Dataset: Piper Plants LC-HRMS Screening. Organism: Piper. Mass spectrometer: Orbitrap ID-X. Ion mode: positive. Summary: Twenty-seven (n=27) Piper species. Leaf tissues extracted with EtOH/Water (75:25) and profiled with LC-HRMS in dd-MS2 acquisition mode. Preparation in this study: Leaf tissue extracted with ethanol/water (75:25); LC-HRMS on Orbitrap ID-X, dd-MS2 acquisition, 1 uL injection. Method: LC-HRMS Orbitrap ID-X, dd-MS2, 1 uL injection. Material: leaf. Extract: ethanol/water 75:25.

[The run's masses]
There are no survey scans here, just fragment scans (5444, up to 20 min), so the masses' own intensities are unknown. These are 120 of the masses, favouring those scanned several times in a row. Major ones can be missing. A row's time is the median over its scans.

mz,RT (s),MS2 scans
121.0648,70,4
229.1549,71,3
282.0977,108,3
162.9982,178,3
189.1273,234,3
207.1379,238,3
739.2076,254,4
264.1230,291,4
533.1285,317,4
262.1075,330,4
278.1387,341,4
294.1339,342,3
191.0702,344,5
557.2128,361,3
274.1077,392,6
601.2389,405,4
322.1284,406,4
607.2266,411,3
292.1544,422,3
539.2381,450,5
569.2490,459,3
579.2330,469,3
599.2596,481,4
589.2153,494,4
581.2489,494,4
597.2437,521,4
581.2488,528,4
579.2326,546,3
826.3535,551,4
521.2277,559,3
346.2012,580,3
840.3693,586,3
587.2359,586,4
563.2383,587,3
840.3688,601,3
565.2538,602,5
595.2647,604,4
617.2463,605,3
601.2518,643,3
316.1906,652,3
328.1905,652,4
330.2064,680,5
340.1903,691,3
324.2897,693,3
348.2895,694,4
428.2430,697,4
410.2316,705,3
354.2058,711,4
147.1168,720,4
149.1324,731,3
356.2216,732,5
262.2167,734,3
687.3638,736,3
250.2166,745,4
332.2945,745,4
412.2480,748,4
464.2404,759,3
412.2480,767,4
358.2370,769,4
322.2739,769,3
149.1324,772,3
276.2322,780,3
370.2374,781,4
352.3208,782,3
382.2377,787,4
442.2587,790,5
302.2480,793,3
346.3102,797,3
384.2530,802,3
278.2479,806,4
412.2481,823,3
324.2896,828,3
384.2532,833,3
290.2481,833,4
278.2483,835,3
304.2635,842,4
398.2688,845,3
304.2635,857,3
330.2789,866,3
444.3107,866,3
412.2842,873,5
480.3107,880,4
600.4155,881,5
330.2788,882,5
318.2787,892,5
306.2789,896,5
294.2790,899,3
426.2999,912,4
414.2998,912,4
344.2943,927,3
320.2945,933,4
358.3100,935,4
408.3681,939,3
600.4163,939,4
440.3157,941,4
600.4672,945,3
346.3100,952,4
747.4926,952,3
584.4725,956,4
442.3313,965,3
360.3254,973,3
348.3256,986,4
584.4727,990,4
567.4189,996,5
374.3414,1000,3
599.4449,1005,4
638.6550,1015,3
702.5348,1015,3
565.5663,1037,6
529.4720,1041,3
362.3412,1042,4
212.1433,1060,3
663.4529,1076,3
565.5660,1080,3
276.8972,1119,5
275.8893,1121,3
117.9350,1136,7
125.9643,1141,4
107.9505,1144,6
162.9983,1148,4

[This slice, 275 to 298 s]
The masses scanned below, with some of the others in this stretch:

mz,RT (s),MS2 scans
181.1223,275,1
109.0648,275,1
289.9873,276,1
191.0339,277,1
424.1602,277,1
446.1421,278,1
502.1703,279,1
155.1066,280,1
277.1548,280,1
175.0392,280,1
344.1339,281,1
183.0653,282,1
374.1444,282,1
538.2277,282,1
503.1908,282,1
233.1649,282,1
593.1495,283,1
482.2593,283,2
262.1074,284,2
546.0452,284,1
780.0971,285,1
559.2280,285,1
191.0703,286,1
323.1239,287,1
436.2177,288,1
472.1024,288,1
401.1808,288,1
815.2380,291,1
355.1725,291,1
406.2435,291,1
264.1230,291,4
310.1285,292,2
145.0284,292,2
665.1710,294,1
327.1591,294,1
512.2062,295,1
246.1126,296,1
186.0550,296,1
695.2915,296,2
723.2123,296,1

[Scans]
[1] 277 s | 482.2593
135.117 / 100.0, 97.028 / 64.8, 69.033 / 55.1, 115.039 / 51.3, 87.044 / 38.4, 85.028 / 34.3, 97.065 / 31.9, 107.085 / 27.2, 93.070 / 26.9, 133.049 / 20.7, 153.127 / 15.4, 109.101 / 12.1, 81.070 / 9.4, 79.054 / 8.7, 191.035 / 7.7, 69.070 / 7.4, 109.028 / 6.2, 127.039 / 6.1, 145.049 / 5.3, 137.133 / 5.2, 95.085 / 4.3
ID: Ion C21H40NO11+, likely [M+NH4]+ of C21H36O11; structure open. Class: Prenol lipids.
Assigned peaks:
  153.127 = C10H17O+
  145.049 = C6H9O4+
  137.133 = C10H17+
  135.117 = C10H15+
  133.049 = C5H9O4+
  127.039 = C6H7O3+
  115.039 = C5H7O3+
  109.101 = C8H13+
  109.028 = C6H5O2+
  107.085 = C8H11+
  97.065 = C6H9O+
  97.028 = C5H5O2+
  95.085 = C7H11+
  93.070 = C7H9+
  87.044 = C4H7O2+
  85.028 = C4H5O2+
  81.070 = C6H9+
  79.054 = C6H7+
  69.070 = C5H9+
  69.033 = C4H5O+

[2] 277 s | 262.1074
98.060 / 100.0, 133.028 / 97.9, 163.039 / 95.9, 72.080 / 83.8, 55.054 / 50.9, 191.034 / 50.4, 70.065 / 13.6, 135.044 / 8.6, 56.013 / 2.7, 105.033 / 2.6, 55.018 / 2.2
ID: Composition C14H16NO4+; not identified further. Class: Benzodioxoles.
Assigned peaks:
  191.034 = C10H7O4+ (loss of C4H9N)
  163.039 = C9H7O3+ (loss of C5H9NO)
  135.044 = C8H7O2+
  133.028 = C8H5O2+
  98.060 = C5H8NO+
  72.080 = C4H10N+
  70.065 = C4H8N+
  55.054 = C4H7+

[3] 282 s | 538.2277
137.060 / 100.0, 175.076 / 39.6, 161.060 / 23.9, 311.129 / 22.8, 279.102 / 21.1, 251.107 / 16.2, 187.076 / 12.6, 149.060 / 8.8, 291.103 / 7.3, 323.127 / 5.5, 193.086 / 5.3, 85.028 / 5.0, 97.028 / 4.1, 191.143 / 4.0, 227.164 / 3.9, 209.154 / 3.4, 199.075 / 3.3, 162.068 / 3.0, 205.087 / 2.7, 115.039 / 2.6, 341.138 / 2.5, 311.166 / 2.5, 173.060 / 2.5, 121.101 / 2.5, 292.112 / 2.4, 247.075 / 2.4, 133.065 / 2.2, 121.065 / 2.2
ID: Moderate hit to Dehydrodiconiferyl alcohol 4-O-beta-D-glucopyranoside, COc1cc(C2Oc3c(OC)cc(C=CCO)cc3C2CO)ccc1OC1OC(CO)C(O)C(O)C1O; C26H32O11 as [M+NH4]+. The formula is firmer than the structure. Class: 2-arylbenzofuran flavonoids.
Assigned peaks:
  341.138 = C20H21O5+
  292.112 = C22H14N+
  251.107 = C17H15O2+
  247.075 = C17H11O2+
  199.075 = C13H11O2+
  193.086 = C11H13O3+
  187.076 = C12H11O2+
  175.076 = C11H11O2+
  173.060 = C11H9O2+
  161.060 = C10H9O2+
  149.060 = C9H9O2+
  137.060 = C8H9O2+
  133.065 = C9H9O+
  85.028 = C4H5O2+

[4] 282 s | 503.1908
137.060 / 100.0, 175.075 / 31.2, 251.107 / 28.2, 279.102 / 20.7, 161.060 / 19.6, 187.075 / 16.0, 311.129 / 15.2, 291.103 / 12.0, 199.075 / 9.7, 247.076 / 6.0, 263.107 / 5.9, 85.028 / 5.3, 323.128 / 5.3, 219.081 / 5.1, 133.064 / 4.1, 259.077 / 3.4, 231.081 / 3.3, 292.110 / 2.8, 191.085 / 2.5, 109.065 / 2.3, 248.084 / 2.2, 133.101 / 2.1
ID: Appears at about the same time as scan 3, and together they fit one molecule, C26H32O11, as [M+NH4]+ there and [M+H-H2O]+ here. Dehydrodiconiferyl alcohol 4-O-beta-D-glucopyranoside, C26H32O11, [M+H-H2O]+, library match (level 2). SMILES COc1cc(C2Oc3c(OC)cc(C=CCO)cc3C2CO)ccc1OC1OC(CO)C(O)C(O)C1O A positional isomer or stereoisomer could give the same spectrum. Compound class: Phenylpropanoids and polyketides / 2-arylbenzofuran flavonoids.
Assigned peaks:
  323.128 = C20H19O4+
  251.107 = C17H15O2+
  247.076 = C17H11O2+
  199.075 = C13H11O2+
  191.085 = C15H11+
  187.075 = C12H11O2+
  175.075 = C11H11O2+
  161.060 = C10H9O2+
  137.060 = C8H9O2+
  133.064 = C9H9O+
  109.065 = C7H9O+
  85.028 = C4H5O2+

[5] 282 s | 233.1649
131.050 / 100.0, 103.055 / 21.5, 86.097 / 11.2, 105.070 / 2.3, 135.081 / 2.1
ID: Small ions: 103.055 C8H7+, 86.097 C5H12N+. No formula scored well. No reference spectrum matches.

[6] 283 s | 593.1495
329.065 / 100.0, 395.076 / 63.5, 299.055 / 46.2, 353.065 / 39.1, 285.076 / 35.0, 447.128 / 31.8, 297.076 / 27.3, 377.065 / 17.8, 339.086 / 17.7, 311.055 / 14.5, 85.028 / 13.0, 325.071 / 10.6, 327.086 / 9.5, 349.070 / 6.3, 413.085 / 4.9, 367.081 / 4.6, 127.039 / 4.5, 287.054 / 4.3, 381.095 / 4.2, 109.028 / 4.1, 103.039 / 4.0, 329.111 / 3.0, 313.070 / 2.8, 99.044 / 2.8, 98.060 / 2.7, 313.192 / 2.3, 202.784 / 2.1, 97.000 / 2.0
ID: Ion C27H29O15+, likely [M+H]+ of C27H28O15; structure open. Class: Flavonoids.
Assigned peaks:
  447.128 = C22H23O10+
  413.085 = C21H17O9+
  395.076 = C21H15O8+
  381.095 = C21H17O7+
  367.081 = C20H15O7+
  353.065 = C19H13O7+
  349.070 = C20H13O6+
  339.086 = C19H15O6+
  329.065 = C17H13O7+
  327.086 = C18H15O6+
  325.071 = C18H13O6+
  311.055 = C17H11O6+
  299.055 = C16H11O6+
  297.076 = C17H13O5+
  287.054 = C15H11O6+
  285.076 = C16H13O5+
  127.039 = C6H7O3+
  109.028 = C6H5O2+
  85.028 = C4H5O2+
Chance of each structure for C27H28O15 [M+H]+:
  CC(O)(CC(=O)O)CC(=O)OCC1OC(c2c(O)cc3oc(-c4ccc(O)c(O)c4)cc(=O)c3c2O)C(O)C(O)C1O: 0.49
  other: 0.51

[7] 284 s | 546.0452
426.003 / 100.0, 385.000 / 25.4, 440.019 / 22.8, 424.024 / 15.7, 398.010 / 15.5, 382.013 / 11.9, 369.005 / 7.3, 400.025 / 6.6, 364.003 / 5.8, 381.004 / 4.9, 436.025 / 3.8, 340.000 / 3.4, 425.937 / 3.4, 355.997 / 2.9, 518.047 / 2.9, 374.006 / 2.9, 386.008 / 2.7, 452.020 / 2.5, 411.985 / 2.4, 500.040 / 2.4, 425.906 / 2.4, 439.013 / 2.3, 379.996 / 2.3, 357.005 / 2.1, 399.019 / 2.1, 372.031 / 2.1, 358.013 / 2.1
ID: Formula candidates: C22H16N3O12S+, score 0.13. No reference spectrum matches.

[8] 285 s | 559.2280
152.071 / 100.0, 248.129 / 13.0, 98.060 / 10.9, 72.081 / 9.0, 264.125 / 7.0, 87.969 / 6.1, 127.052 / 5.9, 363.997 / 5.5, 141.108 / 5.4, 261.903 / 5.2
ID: Small ions: 152.071 C8H10NO2+, 98.060 C5H8NO+, 72.081 C4H10N+. No formula scored well. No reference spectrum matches.

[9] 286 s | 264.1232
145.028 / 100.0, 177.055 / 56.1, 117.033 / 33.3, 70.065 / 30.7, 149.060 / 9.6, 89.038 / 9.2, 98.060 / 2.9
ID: Composition C14H18NO4+; not identified further. Class: Cinnamic acids and derivatives.
Assigned peaks:
  177.055 = C10H9O3+ (loss of C4H9NO)
  149.060 = C9H9O2+
  145.028 = C9H5O2+
  117.033 = C8H5O+
  89.038 = C7H5+
  70.065 = C4H8N+

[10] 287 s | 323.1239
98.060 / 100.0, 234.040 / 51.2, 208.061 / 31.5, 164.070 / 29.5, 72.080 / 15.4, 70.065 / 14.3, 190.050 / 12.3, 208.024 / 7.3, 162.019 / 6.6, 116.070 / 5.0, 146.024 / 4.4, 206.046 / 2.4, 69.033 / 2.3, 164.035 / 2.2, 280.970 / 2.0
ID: Formula candidates: C15H19N2O6+, score 0.85. Top candidate: [M+H]+ of C15H18N2O6. If C15H19N2O6+: assigned ions: 234.040 C11H8NO5+, 208.061 C10H10NO4+, 208.024 C9H6NO5+, 190.050 C10H8NO3+, 164.070 C9H10NO2+, 116.070 C5H10NO2+, 98.060 C5H8NO+, 72.080 C4H10N+, 70.065 C4H8N+. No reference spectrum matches.

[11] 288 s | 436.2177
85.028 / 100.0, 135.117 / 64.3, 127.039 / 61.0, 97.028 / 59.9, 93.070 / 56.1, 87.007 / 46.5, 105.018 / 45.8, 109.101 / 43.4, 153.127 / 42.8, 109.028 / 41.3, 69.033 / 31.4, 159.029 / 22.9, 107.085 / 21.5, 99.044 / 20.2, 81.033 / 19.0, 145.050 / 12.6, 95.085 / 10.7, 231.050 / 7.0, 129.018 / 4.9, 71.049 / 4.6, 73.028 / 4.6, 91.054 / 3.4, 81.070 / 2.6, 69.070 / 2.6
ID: Ion C19H34NO10+, likely [M+NH4]+ of C19H30O10; structure open.
Assigned peaks:
  231.050 = C9H11O7+
  159.029 = C6H7O5+
  153.127 = C10H17O+
  145.050 = C6H9O4+
  135.117 = C10H15+
  129.018 = C5H5O4+
  127.039 = C6H7O3+
  109.101 = C8H13+
  109.028 = C6H5O2+
  107.085 = C8H11+
  105.018 = C3H5O4+
  99.044 = C5H7O2+
  97.028 = C5H5O2+
  95.085 = C7H11+
  93.070 = C7H9+
  87.007 = C3H3O3+
  85.028 = C4H5O2+
  81.033 = C5H5O+
  73.028 = C3H5O2+
  71.049 = C4H7O+
  69.033 = C4H5O+
Chance of each structure for C19H30O10 [M+NH4]+:
  CC(C)C1=CC(OC2OC(COC(=O)CC(=O)O)C(O)C(O)C2O)C(C)(O)CC1: 0.11
  CC(C)C1=C(OC2OC(COC(=O)CC(=O)O)C(O)C(O)C2O)CC(C)(O)CC1: 0.04
  other: 0.85

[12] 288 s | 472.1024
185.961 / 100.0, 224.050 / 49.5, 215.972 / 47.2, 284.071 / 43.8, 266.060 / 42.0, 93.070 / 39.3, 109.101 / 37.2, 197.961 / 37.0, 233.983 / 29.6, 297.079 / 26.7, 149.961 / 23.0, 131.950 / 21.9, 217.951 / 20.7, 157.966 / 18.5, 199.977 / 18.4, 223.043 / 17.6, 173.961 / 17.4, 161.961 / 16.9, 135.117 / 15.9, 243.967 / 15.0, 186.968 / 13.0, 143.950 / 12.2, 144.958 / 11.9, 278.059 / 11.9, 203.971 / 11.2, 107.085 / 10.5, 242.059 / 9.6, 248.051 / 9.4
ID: Small ions: 135.117 C10H15+, 109.101 C8H13+, 107.085 C8H11+, 93.070 C7H9+. Formula candidates: C18H22N3O10S+, score 0.41. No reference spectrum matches.

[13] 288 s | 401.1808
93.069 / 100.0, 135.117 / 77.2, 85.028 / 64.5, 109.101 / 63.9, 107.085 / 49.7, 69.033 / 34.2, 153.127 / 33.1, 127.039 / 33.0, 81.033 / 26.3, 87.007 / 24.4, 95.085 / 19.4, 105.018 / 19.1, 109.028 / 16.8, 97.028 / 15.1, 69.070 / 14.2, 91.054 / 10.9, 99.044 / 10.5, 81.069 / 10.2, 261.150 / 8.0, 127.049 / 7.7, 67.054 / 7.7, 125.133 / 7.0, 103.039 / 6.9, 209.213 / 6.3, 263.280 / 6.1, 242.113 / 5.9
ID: Elutes with scan 11, and the two masses fit one molecule, C19H30O10, as [M+NH4]+ there and [M+H-H2O]+ here. That would make the ion C19H29O9+.
Assigned peaks:
  153.127 = C10H17O+
  135.117 = C10H15+
  127.039 = C6H7O3+
  125.133 = C9H17+
  109.101 = C8H13+
  109.028 = C6H5O2+
  107.085 = C8H11+
  105.018 = C3H5O4+
  103.039 = C4H7O3+
  99.044 = C5H7O2+
  97.028 = C5H5O2+
  95.085 = C7H11+
  93.069 = C7H9+
  91.054 = C7H7+
  87.007 = C3H3O3+
  85.028 = C4H5O2+
  81.069 = C6H9+
  81.033 = C5H5O+
  69.070 = C5H9+
  69.033 = C4H5O+
  67.054 = C5H7+

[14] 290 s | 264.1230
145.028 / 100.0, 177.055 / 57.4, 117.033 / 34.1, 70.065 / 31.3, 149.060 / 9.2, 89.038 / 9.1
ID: Composition C14H18NO4+; not identified further. Class: Cinnamic acids and derivatives.
Assigned peaks:
  177.055 = C10H9O3+ (loss of C4H9NO)
  149.060 = C9H9O2+
  145.028 = C9H5O2+
  117.033 = C8H5O+
  89.038 = C7H5+
  70.065 = C4H8N+

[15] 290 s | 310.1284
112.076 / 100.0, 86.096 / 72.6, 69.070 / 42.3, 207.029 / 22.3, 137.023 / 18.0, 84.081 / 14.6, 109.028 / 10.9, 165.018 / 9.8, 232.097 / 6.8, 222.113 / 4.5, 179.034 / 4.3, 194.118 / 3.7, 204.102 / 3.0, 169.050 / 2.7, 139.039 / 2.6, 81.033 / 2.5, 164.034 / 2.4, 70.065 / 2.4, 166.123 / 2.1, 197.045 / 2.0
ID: Ion C15H20NO6+, likely [M+H]+ of C15H19NO6; structure open.
Assigned peaks:
  232.097 = C13H14NO3+ (loss of C2H6O3)
  222.113 = C12H16NO3+ (loss of C3H4O3)
  207.029 = C10H7O5+
  179.034 = C9H7O4+
  165.018 = C8H5O4+
  137.023 = C7H5O3+
  112.076 = C6H10NO+
  109.028 = C6H5O2+
  86.096 = C5H12N+
  84.081 = C5H10N+
  69.070 = C5H9+

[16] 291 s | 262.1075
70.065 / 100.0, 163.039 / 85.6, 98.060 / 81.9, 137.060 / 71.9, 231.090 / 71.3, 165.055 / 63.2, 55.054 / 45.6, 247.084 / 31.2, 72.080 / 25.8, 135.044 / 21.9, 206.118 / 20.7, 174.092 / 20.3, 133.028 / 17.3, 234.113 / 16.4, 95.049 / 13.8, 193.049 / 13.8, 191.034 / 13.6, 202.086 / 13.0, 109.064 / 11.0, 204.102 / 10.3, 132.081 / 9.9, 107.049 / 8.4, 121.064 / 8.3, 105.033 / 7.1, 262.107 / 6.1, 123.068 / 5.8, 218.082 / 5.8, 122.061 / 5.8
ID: Ion C14H16NO4+, likely [M+H]+ of C14H15NO4; structure open.
Assigned peaks:
  262.107 = C14H16NO4+ precursor
  247.084 = C13H13NO4+•
  218.082 = C12H12NO3+ (loss of C2H4O)
  206.118 = C12H16NO2+ (loss of C2O2)
  204.102 = C12H14NO2+ (loss of C2H2O2)
  202.086 = C12H12NO2+ (loss of C2H4O2)
  193.049 = C10H9O4+ (loss of C4H7N)
  191.034 = C10H7O4+ (loss of C4H9N)
  174.092 = C11H12NO+ (loss of C3H4O3)
  165.055 = C9H9O3+ (loss of C5H7NO)
  163.039 = C9H7O3+ (loss of C5H9NO)
  137.060 = C8H9O2+
  135.044 = C8H7O2+
  133.028 = C8H5O2+
  132.081 = C9H10N+
  122.061 = C7H8NO+
  121.064 = C8H9O+
  109.064 = C7H9O+
  107.049 = C7H7O+
  105.033 = C7H5O+
  98.060 = C5H8NO+
  95.049 = C6H7O+
  72.080 = C4H10N+
  70.065 = C4H8N+
  55.054 = C4H7+

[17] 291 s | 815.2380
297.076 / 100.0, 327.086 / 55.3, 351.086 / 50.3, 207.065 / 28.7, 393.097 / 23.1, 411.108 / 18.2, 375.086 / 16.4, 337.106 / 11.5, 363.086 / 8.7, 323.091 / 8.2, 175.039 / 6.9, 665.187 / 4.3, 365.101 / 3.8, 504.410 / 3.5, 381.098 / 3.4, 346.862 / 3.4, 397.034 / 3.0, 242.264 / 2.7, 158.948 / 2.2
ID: Ion C39H43O19+, likely [M+H]+ of C39H42O19; structure open. Class: Flavonoids.
Assigned peaks:
  665.187 = C34H33O14+
  393.097 = C22H17O7+
  375.086 = C22H15O6+
  363.086 = C21H15O6+
  351.086 = C20H15O6+
  337.106 = C20H17O5+
  327.086 = C18H15O6+
  323.091 = C19H15O5+
  297.076 = C17H13O5+
  207.065 = C11H11O4+
  175.039 = C10H7O3+
Chance of each structure for C39H42O19 [M+H]+:
  Spinosin 6'''-(E)-sinapoyl ester, COc1cc(C=CC(=O)OCC2OC(OC3C(c4c(OC)cc5oc(-c6ccc(O)cc6)cc(=O)c5c4O)OC(CO)C(O)C3O)C(O)C(O)C2O)cc(OC)c1O: 0.24
  other: 0.76

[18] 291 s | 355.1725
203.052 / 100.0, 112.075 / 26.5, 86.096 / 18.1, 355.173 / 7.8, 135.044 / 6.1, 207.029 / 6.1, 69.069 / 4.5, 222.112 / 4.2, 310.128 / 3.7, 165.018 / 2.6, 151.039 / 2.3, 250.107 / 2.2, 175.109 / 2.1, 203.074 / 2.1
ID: Small ions: 112.075 C6H10NO+, 86.096 C5H12N+. Often a marker: 86.096 (leucine or isoleucine immonium); isomers are possible. No formula scored well. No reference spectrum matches.

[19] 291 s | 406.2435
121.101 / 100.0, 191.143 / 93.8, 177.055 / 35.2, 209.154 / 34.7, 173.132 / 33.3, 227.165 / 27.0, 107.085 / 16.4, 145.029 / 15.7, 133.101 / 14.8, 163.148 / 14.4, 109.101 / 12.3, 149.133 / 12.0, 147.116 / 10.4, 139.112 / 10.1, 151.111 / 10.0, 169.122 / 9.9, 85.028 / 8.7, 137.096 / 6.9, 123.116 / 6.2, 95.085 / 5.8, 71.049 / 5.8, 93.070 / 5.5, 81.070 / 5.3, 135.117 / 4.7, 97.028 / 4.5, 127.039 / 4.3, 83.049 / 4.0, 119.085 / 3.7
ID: Ion C19H36NO8+, likely [M+NH4]+ of C19H32O8; structure open.
Assigned peaks:
  227.165 = C13H23O3+
  209.154 = C13H21O2+
  191.143 = C13H19O+
  177.055 = C10H9O3+
  173.132 = C13H17+
  169.122 = C10H17O2+
  163.148 = C12H19+
  151.111 = C10H15O+
  149.133 = C11H17+
  147.116 = C11H15+
  145.029 = C9H5O2+
  139.112 = C9H15O+
  137.096 = C9H13O+
  135.117 = C10H15+
  133.101 = C10H13+
  127.039 = C6H7O3+
  123.116 = C9H15+
  121.101 = C9H13+
  109.101 = C8H13+
  107.085 = C8H11+
  97.028 = C5H5O2+
  95.085 = C7H11+
  93.070 = C7H9+
  85.028 = C4H5O2+
  83.049 = C5H7O+
  81.070 = C6H9+
  71.049 = C4H7O+

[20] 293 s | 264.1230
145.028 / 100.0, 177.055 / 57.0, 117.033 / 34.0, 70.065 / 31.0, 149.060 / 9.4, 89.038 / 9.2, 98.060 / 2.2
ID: Composition C14H18NO4+; not identified further. Class: Cinnamic acids and derivatives.
Assigned peaks:
  177.055 = C10H9O3+ (loss of C4H9NO)
  149.060 = C9H9O2+
  145.028 = C9H5O2+
  117.033 = C8H5O+
  89.038 = C7H5+
  70.065 = C4H8N+

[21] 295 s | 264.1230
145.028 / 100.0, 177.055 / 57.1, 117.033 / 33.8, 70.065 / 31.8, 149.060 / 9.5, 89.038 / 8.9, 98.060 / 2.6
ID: Composition C14H18NO4+; not identified further. Class: Cinnamic acids and derivatives.
Assigned peaks:
  177.055 = C10H9O3+ (loss of C4H9NO)
  149.060 = C9H9O2+
  145.028 = C9H5O2+
  117.033 = C8H5O+
  89.038 = C7H5+
  70.065 = C4H8N+

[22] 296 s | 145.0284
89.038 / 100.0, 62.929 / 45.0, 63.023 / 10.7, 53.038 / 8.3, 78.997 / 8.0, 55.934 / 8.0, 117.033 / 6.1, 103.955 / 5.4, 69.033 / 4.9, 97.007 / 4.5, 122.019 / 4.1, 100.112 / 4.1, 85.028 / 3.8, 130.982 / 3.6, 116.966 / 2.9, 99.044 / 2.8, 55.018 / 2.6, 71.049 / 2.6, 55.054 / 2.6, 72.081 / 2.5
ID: Tentative composition C9H5O2+.
Assigned peaks:
  117.033 = C8H5O+ (loss of CO)
  89.038 = C7H5+ (loss of C2O2)
  63.023 = C5H3+ (loss of C4H2O2)

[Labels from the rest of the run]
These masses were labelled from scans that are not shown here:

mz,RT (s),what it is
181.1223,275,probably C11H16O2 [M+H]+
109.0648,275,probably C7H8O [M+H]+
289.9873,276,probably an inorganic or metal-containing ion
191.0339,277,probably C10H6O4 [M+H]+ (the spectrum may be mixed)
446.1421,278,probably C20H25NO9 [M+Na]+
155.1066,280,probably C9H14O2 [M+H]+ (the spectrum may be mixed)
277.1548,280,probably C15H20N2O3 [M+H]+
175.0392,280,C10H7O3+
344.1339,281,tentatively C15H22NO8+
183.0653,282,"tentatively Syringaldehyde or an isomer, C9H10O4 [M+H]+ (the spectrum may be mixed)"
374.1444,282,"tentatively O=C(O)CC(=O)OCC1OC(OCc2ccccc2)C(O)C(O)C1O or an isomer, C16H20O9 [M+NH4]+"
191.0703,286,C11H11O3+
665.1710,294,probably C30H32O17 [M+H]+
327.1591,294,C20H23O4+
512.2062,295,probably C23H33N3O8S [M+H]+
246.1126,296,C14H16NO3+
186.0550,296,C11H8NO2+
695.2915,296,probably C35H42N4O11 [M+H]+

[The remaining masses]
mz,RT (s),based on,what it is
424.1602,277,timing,probably [M+H]+ of the molecule that gives 446.1421 (C20H25NO9)
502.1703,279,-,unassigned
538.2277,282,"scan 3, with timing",probably [M+NH4]+ of the molecule that gives 503.1908 (C26H32O11)
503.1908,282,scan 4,"putatively Dehydrodiconiferyl alcohol 4-O-beta-D-glucopyranoside or an isomer, C26H32O11 [M+H-H2O]+"
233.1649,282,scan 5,unassigned
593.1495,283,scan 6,probably C27H28O15 [M+H]+
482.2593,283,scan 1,probably C21H36O11 [M+NH4]+
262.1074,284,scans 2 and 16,probably C14H15NO4 [M+H]+
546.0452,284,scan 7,unassigned
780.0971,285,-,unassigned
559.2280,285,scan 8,unassigned
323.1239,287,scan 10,unassigned
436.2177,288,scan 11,probably C19H30O10 [M+NH4]+
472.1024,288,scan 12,unassigned
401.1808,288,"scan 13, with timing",probably [M+H-H2O]+ of the molecule that gives 436.2177 (C19H30O10)
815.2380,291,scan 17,probably C39H42O19 [M+H]+
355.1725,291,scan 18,unassigned
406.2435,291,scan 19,probably C19H32O8 [M+NH4]+
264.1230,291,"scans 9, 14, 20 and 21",C14H18NO4+
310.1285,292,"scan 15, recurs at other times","probably C15H19NO6 [M+H]+ (perhaps background, or a peak's tail)"
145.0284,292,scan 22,tentatively C9H5O2+
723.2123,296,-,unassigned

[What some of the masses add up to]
- At 278 s, 2 masses probably come from one molecule, C20H25NO9: 446.1421 [M+Na]+ and 424.1602 [M+H]+.
- At 282 s, 2 masses probably come from one molecule, putatively Dehydrodiconiferyl alcohol 4-O-beta-D-glucopyranoside or an isomer (C26H32O11): 503.1908 [M+H-H2O]+ and 538.2277 [M+NH4]+.
- At 288 s, 2 masses probably come from one molecule, C19H30O10: 436.2177 [M+NH4]+ and 401.1808 [M+H-H2O]+.